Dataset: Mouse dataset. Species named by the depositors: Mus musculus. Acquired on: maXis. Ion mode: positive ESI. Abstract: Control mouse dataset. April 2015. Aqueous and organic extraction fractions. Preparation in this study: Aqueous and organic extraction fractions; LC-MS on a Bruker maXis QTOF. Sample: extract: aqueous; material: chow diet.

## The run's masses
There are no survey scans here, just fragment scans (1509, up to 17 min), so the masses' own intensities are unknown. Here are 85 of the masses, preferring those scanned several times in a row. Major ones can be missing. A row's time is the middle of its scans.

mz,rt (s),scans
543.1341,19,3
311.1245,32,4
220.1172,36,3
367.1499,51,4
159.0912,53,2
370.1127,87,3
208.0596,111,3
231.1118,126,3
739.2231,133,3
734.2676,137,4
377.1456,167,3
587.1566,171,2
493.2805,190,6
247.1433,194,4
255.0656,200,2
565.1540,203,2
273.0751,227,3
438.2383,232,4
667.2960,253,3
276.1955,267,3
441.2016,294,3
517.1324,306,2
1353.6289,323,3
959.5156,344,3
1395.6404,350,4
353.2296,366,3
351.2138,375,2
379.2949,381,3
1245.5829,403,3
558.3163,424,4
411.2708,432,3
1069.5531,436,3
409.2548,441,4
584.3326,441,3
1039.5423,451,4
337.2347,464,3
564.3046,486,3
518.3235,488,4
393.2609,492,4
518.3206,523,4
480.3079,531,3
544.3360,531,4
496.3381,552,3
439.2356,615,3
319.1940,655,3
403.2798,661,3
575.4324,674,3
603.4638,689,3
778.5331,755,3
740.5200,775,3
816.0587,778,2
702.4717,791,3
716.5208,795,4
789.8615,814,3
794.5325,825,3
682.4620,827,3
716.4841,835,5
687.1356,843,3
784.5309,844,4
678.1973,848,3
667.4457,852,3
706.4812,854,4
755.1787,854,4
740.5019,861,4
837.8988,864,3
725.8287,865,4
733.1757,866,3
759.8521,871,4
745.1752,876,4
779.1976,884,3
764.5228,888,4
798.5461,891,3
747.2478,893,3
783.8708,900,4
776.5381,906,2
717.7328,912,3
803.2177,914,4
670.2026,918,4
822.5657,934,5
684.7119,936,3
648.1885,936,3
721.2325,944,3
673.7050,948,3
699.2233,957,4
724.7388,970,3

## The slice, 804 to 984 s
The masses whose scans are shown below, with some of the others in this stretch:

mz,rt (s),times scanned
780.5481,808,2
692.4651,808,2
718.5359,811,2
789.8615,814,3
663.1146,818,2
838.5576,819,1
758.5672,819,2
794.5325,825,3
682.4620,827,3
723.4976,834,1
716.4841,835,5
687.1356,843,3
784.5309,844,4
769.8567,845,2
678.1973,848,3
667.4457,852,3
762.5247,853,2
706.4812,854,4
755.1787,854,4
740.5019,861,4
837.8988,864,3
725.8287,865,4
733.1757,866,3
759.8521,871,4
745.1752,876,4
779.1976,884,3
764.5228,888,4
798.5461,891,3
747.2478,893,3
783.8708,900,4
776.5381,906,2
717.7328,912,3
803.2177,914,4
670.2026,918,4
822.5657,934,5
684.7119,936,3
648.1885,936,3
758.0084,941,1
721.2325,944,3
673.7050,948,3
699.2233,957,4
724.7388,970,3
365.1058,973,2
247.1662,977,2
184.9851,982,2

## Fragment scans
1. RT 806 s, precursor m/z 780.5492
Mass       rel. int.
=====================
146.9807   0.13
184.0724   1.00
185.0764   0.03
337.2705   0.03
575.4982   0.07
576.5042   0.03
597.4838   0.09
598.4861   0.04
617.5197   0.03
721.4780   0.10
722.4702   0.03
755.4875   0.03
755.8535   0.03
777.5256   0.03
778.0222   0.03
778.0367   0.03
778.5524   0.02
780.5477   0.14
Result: Ion formula probably C42H80NNaO8P+. Class: Glycerophospholipids.
Assigned peaks:
780.5477 C42H80NNaO8P+ (precursor)
721.4780 C39H71NaO8P+
146.9807 C2H5NaO4P+

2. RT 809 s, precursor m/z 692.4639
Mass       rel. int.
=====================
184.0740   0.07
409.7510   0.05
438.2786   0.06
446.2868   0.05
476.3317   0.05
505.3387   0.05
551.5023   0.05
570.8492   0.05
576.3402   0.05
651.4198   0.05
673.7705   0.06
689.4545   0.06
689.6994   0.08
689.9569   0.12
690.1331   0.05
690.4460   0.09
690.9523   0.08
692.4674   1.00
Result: Level 4: C39H67NO7P+.
Assigned peaks:
692.4674 C39H67NO7P+ (precursor)
651.4198 C36H62NO7P+•
576.3402 C32H51NO6P+

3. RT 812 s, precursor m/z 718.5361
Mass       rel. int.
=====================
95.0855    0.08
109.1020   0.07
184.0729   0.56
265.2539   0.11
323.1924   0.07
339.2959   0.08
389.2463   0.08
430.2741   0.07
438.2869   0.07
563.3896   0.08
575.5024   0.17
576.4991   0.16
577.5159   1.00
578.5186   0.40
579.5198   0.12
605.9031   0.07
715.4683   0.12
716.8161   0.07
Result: Composition C39H77NO8P+; not identified further.
Assigned peaks:
577.5159 C37H69O4+
576.4991 C36H66NO4+
575.5024 C37H67O4+
184.0729 C5H15NO4P+
95.0855 C7H11+

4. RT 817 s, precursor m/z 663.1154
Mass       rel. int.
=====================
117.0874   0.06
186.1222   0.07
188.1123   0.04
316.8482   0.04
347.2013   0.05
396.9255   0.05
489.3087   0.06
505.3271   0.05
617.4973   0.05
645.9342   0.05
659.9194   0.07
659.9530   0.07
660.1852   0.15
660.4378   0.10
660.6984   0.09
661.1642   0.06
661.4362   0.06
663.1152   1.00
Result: Ion formula probably C27H28NaO18+.

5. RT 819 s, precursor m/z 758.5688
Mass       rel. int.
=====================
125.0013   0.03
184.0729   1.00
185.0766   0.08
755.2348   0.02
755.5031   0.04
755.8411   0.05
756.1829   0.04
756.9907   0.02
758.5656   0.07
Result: Level 3: PC 34:2 | C42H80NO8P | [M+H]+.
Assigned peaks:
758.5656 C42H81NO8P+ (precursor)
184.0729 C5H15NO4P+

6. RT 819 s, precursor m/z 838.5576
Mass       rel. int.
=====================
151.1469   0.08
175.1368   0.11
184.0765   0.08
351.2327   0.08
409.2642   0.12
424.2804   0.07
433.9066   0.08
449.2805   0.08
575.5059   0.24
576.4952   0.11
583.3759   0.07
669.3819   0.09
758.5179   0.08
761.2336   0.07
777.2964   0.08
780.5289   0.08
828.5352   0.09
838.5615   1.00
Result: Ion formula probably C46H81NO10P+.

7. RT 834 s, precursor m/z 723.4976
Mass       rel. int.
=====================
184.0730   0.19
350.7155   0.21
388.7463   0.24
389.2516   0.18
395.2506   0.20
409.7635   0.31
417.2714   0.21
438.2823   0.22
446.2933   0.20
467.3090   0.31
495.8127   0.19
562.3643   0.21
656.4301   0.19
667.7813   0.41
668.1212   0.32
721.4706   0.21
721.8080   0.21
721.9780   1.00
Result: Ion formula probably C39H73NaO8P+. Another ion of the same compound would help confirm this. Some main peaks are unassigned, so the spectrum may be mixed.

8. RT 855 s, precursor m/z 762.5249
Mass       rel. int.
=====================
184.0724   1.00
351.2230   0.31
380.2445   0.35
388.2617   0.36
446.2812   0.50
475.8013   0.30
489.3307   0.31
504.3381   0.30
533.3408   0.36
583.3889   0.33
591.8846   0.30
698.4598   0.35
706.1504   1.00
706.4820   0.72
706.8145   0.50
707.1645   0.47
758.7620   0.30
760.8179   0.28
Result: Ion formula probably C40H77NO10P+.

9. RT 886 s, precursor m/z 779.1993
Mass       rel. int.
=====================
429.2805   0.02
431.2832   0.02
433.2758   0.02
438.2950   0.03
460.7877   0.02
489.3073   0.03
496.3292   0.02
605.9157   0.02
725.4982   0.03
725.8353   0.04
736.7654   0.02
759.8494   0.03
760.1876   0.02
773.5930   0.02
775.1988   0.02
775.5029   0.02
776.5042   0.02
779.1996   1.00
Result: Ion formula probably C33H40NaO20+.

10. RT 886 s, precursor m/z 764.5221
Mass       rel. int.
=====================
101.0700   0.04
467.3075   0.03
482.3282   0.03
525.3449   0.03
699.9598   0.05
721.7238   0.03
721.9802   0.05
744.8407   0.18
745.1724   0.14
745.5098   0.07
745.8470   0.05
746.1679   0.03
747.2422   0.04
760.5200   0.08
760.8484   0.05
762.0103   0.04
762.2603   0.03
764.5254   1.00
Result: Ion formula probably C43H75NO8P+. A better scan would help confirm this.

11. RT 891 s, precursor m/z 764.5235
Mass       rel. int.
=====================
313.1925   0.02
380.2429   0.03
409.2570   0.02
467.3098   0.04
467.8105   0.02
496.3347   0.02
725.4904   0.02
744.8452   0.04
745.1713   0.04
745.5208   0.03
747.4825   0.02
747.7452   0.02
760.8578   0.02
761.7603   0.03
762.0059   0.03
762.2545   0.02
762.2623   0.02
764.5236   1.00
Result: Ion formula probably C43H75NO8P+. A better scan would help confirm this.

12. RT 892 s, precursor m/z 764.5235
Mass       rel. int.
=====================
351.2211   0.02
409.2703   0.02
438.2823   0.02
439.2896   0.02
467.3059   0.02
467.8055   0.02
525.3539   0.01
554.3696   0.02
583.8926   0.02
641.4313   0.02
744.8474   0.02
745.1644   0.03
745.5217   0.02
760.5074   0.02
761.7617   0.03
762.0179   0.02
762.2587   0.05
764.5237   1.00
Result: Ion formula probably C43H75NO8P+. A better scan would help confirm this.

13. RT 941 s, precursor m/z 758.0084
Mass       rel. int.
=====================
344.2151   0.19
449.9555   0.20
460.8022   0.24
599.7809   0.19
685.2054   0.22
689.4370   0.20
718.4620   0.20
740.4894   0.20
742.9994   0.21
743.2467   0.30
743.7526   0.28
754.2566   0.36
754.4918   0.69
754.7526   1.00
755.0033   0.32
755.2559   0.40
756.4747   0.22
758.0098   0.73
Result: Unassigned.

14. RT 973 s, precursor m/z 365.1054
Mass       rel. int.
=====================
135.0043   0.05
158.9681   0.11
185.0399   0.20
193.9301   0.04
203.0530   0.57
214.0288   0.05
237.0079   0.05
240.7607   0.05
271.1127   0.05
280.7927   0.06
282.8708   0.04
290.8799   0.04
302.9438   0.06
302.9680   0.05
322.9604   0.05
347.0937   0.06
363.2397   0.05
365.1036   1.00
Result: Composition C12H22NaO11+; not identified further.
Assigned peaks:
365.1036 C12H22NaO11+ (precursor)
347.0937 C12H20NaO10+
203.0530 C6H12NaO6+

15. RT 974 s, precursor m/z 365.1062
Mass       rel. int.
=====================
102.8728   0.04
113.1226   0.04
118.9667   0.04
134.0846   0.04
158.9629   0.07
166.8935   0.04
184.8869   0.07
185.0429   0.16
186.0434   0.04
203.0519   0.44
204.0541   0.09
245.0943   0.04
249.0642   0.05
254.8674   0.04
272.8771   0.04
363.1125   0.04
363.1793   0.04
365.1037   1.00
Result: Ion formula probably C12H22NaO11+. Class: Organooxygen compounds.
Assigned peaks:
365.1037 C12H22NaO11+ (precursor)
203.0519 C6H12NaO6+
185.0429 C8H9O5+

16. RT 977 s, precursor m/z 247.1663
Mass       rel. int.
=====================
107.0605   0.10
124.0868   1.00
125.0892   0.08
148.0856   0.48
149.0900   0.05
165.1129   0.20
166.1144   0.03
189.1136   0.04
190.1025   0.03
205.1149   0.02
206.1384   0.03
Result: Ion formula probably C12H19N6+.
Assigned peaks:
189.1136 C10H13N4+
165.1129 C8H13N4+
148.0856 C8H10N3+
124.0868 C6H10N3+
107.0605 C6H7N2+

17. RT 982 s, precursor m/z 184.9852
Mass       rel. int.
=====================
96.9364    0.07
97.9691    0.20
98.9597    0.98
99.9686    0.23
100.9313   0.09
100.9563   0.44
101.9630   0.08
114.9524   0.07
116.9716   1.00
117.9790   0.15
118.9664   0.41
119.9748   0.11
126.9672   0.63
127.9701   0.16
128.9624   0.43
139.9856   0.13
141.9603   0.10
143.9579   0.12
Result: Likely inorganic or metal-containing ion. A better scan would help confirm this.

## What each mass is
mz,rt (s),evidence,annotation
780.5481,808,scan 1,tentatively C42H80NNaO8P+
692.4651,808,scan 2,C39H67NO7P+
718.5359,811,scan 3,C39H77NO8P+
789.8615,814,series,"probably an ethoxylated polymer, in a series with steps of C2H4O"
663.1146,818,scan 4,tentatively C27H28NaO18+
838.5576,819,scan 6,"tentatively C46H81NO10P+, in a PEG-type series, so probably a contaminant"
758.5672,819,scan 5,"PC 34:2, C42H80NO8P [M+H]+"
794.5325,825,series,"probably an ethoxylated polymer, in a series with steps of C2H4O"
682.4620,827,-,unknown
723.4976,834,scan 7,tentatively C39H73NaO8P+ (the spectrum may be mixed)
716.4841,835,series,"probably an ethoxylated polymer, in a series with steps of C2H4O"
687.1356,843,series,"probably an ethoxylated polymer, in a series with steps of C2H4O"
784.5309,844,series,"probably an ethoxylated polymer, in a series with steps of C2H4O"
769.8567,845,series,"probably an ethoxylated polymer, in a series with steps of C2H4O"
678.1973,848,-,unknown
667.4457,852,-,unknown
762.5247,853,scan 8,tentatively C40H77NO10P+
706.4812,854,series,"probably an ethoxylated polymer, in a series with steps of C2H4O"
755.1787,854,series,"probably an ethoxylated polymer, in a series with steps of C2H4O"
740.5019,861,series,"probably an ethoxylated polymer, in a series with steps of C2H4O"
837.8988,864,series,"probably an ethoxylated polymer, in a series with steps of C2H4O"
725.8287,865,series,"probably an ethoxylated polymer, in a series with steps of C2H4O"
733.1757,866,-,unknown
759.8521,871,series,"probably an ethoxylated polymer, in a series with steps of C2H4O"
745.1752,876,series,"probably an ethoxylated polymer, in a series with steps of C2H4O"
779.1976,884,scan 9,"tentatively C33H40NaO20+, in a PEG-type series, so probably a contaminant"
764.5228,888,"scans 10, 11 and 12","tentatively C43H75NO8P+, in a PEG-type series, so probably a contaminant"
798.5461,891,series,"probably an ethoxylated polymer, in a series with steps of C2H4O"
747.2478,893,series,"probably an ethoxylated polymer, in a series with steps of C2H4O"
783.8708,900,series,"probably an ethoxylated polymer, in a series with steps of C2H4O"
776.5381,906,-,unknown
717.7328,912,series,"probably an ethoxylated polymer, in a series with steps of C2H4O"
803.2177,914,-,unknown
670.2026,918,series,"probably an ethoxylated polymer, in a series with steps of C2H4O"
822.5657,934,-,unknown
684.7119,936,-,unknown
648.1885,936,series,"probably an ethoxylated polymer, in a series with steps of C2H4O"
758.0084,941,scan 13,unknown
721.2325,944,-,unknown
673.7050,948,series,"probably an ethoxylated polymer, in a series with steps of C2H4O"
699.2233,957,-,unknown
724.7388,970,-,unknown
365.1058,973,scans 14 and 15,C12H22NaO11+
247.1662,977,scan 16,tentatively C12H19N6+
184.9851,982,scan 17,probably an inorganic or metal-containing ion